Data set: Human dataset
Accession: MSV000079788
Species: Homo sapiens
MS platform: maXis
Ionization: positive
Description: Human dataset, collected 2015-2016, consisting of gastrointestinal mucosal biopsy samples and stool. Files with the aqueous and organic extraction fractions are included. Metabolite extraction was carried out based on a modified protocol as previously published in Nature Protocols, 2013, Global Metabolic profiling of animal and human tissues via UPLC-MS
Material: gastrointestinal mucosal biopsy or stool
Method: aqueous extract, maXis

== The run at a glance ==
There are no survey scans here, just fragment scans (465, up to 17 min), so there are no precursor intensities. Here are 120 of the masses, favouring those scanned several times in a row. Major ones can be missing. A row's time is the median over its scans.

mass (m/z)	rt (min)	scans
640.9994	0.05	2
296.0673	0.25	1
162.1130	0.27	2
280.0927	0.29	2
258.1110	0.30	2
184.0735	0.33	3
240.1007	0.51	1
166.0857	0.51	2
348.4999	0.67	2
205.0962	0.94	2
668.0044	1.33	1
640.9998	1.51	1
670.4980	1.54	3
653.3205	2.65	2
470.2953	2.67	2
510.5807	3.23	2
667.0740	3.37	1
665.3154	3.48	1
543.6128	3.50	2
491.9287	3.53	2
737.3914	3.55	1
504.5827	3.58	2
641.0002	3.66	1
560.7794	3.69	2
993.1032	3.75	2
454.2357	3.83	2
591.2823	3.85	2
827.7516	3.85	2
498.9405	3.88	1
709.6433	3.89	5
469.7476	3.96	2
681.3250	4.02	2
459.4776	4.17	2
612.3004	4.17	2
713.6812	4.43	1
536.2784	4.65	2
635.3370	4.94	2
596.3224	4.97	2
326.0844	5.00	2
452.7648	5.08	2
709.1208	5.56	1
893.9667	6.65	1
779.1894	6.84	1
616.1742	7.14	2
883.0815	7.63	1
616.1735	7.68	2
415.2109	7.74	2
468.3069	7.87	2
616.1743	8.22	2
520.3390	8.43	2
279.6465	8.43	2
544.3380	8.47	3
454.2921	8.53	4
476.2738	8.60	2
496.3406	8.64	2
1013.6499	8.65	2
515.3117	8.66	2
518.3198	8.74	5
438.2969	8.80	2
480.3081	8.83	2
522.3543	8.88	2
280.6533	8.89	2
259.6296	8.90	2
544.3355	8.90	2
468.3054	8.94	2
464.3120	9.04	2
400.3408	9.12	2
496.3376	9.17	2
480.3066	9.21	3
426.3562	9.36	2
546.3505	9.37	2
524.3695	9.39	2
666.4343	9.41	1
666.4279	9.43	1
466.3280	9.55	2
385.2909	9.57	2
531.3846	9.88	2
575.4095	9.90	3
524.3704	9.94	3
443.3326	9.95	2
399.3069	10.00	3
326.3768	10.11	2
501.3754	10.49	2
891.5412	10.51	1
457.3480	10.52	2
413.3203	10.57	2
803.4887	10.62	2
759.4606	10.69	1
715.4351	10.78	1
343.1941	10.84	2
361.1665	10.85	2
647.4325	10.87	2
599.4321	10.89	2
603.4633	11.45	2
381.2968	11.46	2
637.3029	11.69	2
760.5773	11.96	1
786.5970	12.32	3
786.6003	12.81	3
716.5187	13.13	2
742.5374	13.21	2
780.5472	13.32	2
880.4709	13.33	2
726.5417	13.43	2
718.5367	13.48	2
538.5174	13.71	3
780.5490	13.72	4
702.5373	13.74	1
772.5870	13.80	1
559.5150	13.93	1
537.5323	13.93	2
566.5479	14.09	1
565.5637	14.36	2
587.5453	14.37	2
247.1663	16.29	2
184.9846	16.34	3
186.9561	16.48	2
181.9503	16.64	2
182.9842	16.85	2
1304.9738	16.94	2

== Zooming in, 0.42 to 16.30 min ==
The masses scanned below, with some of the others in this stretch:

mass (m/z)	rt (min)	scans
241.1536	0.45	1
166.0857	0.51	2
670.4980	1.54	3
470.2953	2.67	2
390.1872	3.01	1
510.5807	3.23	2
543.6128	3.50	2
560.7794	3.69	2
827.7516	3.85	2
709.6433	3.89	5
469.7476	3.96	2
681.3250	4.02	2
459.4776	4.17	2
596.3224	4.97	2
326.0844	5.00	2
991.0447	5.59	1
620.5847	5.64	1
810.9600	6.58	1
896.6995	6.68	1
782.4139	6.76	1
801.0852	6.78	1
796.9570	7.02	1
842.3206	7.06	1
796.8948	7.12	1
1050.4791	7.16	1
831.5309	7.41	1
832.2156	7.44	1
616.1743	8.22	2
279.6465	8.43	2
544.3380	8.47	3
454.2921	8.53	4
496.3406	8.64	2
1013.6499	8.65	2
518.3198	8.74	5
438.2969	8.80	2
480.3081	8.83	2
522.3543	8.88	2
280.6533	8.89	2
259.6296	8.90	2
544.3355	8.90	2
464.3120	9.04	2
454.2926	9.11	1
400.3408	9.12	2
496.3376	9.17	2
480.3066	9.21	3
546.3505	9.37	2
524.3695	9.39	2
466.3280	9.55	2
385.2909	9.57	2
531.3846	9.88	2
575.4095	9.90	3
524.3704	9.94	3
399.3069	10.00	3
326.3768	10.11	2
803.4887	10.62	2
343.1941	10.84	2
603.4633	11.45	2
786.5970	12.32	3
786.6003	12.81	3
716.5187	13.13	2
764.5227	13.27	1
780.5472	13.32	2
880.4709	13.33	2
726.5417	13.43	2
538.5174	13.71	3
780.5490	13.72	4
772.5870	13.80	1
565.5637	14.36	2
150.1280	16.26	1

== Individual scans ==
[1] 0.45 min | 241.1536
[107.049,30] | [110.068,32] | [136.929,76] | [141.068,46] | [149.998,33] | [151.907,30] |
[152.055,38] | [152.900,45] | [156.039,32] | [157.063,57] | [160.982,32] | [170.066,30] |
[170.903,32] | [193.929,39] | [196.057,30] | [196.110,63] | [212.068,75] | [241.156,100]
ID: Tentative composition C12H21N2O3+. This ion alone may not settle the call.

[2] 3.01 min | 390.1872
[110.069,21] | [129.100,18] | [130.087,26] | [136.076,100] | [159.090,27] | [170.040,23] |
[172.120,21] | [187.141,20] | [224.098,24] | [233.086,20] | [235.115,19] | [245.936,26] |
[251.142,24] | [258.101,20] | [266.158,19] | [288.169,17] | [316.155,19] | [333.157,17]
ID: Fragments with one fitting formula: 136.076 C8H10NO+, 130.087 C6H12NO2+.

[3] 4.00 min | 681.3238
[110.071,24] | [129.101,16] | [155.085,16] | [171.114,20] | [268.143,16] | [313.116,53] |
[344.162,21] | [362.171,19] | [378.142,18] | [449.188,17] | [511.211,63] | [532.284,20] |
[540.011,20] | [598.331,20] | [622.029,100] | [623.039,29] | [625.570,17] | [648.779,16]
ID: Fragments with one fitting formula: 155.085 C12H11+.

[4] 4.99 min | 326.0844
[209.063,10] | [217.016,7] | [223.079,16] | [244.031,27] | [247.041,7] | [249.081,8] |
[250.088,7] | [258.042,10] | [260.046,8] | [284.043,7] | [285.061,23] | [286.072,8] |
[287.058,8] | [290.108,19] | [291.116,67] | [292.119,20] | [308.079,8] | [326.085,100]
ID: Composition C18H14ClFN3+; not identified further.
Assigned peaks:
- m/z 244.031 C14H8ClFN+ loss of C4H6N2
- m/z 247.041 C13H9ClFN2+ loss of C5H5N
- m/z 249.081 C16H10FN2+ loss of C2H4ClN
- m/z 290.108 C18H13FN3+ loss of HCl
- m/z 326.085 precursor

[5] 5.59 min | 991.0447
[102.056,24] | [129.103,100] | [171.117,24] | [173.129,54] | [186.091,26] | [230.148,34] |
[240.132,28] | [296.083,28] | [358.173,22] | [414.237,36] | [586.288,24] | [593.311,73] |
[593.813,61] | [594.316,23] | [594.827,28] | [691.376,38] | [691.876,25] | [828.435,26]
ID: Fragments with one fitting formula: 171.117 C13H15+, 129.103 C6H13N2O+, 102.056 C4H8NO2+.

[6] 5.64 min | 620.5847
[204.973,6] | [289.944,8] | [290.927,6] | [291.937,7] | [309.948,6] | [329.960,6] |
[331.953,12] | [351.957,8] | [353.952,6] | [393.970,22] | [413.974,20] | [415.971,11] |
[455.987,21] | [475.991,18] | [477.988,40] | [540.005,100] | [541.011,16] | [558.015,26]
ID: Likely inorganic or metal-containing ion.

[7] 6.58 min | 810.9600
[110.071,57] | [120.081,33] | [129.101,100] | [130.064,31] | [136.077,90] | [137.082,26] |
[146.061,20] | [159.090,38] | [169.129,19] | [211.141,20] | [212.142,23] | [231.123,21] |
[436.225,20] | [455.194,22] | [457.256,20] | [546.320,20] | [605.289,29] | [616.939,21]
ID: Fragments with one fitting formula: 120.081 C8H10N+.

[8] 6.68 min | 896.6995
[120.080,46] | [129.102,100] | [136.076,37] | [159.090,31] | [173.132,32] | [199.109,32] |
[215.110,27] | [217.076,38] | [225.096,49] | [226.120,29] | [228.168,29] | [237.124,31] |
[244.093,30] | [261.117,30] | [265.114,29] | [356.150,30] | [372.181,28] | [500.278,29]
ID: Fragments with one fitting formula: 136.076 C8H10NO+, 120.080 C8H10N+.

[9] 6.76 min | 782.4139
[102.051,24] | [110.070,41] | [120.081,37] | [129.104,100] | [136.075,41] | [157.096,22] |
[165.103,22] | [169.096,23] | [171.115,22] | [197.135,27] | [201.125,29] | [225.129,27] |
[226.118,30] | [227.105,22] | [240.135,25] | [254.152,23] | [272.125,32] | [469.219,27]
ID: Fragments with one fitting formula: 120.081 C8H10N+.

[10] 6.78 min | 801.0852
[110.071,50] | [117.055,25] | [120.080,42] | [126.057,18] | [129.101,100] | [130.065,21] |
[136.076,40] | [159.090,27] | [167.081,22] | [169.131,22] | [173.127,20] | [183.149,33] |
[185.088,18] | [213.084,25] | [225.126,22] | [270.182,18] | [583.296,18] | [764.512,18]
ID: Fragments with one fitting formula: 136.076 C8H10NO+, 130.065 C9H8N+, 120.080 C8H10N+.

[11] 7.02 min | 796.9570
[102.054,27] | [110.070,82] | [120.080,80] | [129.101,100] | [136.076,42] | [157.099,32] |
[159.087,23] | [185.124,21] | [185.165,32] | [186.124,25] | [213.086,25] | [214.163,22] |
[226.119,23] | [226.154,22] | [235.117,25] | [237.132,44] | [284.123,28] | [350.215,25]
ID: Fragments with one fitting formula: 136.076 C8H10NO+, 120.080 C8H10N+, 102.054 C4H8NO2+.

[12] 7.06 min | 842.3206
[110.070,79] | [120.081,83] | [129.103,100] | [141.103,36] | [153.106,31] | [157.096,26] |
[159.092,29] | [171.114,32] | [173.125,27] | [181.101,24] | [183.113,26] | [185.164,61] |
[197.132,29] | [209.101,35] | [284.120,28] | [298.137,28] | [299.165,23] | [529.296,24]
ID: Fragments with one fitting formula: 141.103 C7H13N2O+, 129.103 C6H13N2O+, 120.081 C8H10N+.

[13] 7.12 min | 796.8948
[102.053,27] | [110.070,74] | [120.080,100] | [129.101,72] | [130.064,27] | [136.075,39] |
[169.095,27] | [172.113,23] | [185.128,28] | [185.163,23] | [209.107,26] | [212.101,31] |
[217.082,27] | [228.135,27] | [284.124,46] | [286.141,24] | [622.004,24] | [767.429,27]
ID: Fragments with one fitting formula: 130.064 C9H8N+, 102.053 C4H8NO2+.

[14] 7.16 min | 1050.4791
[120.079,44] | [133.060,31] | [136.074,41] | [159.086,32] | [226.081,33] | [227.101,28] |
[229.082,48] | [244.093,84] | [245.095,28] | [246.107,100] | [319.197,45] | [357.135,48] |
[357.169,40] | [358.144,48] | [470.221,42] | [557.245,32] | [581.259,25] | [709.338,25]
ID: Unassigned.

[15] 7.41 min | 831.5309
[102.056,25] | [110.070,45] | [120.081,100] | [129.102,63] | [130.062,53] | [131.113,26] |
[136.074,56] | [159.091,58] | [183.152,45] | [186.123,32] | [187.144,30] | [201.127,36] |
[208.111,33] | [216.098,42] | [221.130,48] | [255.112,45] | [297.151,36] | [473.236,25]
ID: Fragments with one fitting formula: 120.081 C8H10N+, 102.056 C4H8NO2+.

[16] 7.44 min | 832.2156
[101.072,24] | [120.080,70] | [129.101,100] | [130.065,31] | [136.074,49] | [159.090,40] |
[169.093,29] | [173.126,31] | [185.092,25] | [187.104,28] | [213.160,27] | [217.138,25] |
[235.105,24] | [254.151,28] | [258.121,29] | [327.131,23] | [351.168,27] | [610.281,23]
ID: Fragments with one fitting formula: 130.065 C9H8N+, 101.072 C4H9N2O+.

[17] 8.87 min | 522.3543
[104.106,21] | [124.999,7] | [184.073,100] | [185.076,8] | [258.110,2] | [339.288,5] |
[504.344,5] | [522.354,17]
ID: Lipid: LPC 18:1 (C26H52NO7P, [M+H]+). The chain is known only by its carbons and double bonds.
Assigned peaks:
- m/z 104.106 C5H14NO+
- m/z 124.999 C2H6O4P+
- m/z 184.073 C5H15NO4P+
- m/z 339.288 C21H39O3+
- m/z 504.344 C26H51NO6P+ loss of H2O
- m/z 522.354 precursor

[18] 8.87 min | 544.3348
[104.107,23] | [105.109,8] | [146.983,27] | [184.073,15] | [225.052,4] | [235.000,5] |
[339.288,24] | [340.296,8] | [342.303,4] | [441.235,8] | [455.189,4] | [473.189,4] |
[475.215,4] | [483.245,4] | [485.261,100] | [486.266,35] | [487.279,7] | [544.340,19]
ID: Elutes with scan 17, and together they fit one molecule, C26H52NO7P, as [M+H]+ there and [M+Na]+ here. The ion is then C26H52NNaO7P+.
Assigned peaks:
- m/z 104.107 C5H14NO+
- m/z 146.983 C4H4O4P+
- m/z 441.235 C21H39NaO6P+
- m/z 485.261 C23H43NaO7P+ loss of C3H9N
- m/z 487.279 C23H45NaO7P+ loss of C3H7N
- m/z 544.340 precursor

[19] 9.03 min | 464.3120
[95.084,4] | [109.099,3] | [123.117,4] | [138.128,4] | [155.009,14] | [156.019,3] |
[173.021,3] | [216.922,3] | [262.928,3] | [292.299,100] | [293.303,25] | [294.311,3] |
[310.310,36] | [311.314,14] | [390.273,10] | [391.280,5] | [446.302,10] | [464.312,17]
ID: C23H46NO6P, [M+H]+: LPE O-18:2 or an isomer (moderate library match).
Assigned peaks:
- m/z 155.009 C3H8O5P+
- m/z 173.021 C3H10O6P+
- m/z 292.299 C20H38N+
- m/z 310.310 C20H40NO+
- m/z 390.273 C20H41NO4P+ loss of C3H6O2
- m/z 446.302 C23H45NO5P+ loss of H2O
- m/z 464.312 precursor

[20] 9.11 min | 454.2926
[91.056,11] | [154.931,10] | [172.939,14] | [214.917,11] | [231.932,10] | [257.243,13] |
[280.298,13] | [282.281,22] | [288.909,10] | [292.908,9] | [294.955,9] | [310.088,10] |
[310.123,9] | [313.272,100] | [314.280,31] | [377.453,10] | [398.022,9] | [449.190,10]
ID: Lipid: LPE 16:0 (C21H44NO7P, [M+H]+). The spectrum gives chain length, not branching or attachment site.
Assigned peaks:
- m/z 280.298 C19H38N+
- m/z 313.272 C19H37O3+

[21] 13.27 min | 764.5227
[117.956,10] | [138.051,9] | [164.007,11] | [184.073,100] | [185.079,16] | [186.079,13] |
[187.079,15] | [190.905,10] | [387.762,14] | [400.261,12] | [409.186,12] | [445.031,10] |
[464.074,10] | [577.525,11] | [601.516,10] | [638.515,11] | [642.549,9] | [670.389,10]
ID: Tentative composition C41H76NNaO8P+. This ion alone may not settle the call.
Assigned peaks:
- m/z 164.007 C2H8NNaO4P+

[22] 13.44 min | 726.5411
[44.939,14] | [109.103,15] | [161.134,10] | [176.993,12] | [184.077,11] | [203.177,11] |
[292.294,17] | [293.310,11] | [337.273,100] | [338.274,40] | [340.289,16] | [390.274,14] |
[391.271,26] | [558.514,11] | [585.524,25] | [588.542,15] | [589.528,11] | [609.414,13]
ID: Composition C41H77NO7P+; not identified further.
Assigned peaks:
- m/z 176.993 C5H6O5P+
- m/z 184.077 C12H10NO+
- m/z 337.273 C21H37O3+
- m/z 390.274 C20H41NO4P+
- m/z 585.524 C39H69O3+
- m/z 589.528 C35H74O4P+

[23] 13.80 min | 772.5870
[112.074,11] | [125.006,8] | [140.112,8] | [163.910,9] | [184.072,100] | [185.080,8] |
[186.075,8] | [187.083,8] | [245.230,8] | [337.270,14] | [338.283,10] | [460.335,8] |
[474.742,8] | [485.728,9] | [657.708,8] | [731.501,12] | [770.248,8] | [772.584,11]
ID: Tentative composition C43H83NO8P+.
Assigned peaks:
- m/z 112.074 C6H10NO+
- m/z 184.072 C5H15NO4P+
- m/z 185.080 C9H13O4+
- m/z 337.270 C21H37O3+
- m/z 772.584 precursor

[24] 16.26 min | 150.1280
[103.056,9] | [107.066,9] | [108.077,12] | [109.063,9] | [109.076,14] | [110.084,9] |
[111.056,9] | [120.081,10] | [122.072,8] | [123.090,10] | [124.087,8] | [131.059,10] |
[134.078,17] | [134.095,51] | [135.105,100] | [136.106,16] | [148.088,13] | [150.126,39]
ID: Composition C10H16N+; not identified further.
Assigned peaks:
- m/z 120.081 C8H10N+ loss of C2H6
- m/z 134.095 C9H12N+ loss of CH4
- m/z 150.126 precursor

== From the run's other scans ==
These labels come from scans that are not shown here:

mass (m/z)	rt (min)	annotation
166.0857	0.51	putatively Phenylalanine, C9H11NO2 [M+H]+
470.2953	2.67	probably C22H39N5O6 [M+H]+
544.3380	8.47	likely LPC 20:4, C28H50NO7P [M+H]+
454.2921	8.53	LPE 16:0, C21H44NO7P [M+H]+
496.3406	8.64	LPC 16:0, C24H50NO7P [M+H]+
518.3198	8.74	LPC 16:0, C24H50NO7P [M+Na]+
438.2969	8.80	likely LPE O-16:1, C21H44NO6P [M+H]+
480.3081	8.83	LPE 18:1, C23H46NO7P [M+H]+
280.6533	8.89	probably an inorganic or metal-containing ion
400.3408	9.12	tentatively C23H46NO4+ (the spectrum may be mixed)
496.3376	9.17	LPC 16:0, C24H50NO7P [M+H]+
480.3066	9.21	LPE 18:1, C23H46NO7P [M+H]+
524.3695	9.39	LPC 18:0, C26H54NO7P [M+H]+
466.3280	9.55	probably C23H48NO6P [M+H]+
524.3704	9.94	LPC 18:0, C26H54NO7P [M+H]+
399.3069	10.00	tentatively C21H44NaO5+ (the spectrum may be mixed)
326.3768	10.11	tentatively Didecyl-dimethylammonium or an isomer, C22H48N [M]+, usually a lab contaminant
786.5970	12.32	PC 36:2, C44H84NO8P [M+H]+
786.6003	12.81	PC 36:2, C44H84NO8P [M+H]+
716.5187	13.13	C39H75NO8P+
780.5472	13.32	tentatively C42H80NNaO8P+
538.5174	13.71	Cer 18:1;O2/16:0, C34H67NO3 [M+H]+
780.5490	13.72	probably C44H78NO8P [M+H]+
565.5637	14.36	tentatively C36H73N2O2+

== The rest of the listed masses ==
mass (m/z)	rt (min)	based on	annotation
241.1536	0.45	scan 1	tentatively C12H21N2O3+
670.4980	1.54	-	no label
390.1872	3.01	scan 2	no label
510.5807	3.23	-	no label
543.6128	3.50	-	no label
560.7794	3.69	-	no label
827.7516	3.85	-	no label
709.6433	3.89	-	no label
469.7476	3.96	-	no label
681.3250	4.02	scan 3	no label
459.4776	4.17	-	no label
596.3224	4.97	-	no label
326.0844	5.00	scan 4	C18H14ClFN3+
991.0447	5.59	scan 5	no label
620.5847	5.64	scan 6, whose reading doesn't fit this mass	no label
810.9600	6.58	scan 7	no label
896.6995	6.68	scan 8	no label
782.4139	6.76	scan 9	no label
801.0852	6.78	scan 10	no label
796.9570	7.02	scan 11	no label
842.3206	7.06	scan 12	no label
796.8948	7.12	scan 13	no label
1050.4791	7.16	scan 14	no label
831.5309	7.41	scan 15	no label
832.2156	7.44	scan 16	no label
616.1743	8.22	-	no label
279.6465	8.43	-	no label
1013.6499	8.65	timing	probably [2M+Na]+ of the molecule that gives 496.3406 (LPC 16:0)
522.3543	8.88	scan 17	LPC 18:1, C26H52NO7P [M+H]+
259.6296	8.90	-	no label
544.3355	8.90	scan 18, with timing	probably [M+Na]+ of the molecule that gives 522.3543 (LPC 18:1)
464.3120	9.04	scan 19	tentatively LPE O-18:2 or an isomer, C23H46NO6P [M+H]+
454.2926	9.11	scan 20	LPE 16:0, C21H44NO7P [M+H]+
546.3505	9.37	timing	probably [M+Na]+ of the molecule that gives 524.3695 (LPC 18:0)
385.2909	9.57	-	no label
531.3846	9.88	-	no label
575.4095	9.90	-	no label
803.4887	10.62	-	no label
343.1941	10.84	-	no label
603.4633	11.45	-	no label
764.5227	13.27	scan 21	tentatively C41H76NNaO8P+
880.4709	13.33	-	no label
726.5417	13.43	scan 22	C41H77NO7P+
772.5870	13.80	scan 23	tentatively C43H83NO8P+
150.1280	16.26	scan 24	C10H16N+

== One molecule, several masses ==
- At 8.64 min, 2 masses probably come from one molecule, LPC 16:0 (C24H50NO7P): 496.3406 [M+H]+ and 1013.6499 [2M+Na]+.
- At 8.88 min, 2 masses probably come from one molecule, LPC 18:1 (C26H52NO7P): 522.3543 [M+H]+ and 544.3355 [M+Na]+.
- At 9.39 min, 2 masses probably come from one molecule, LPC 18:0 (C26H54NO7P): 524.3695 [M+H]+ and 546.3505 [M+Na]+.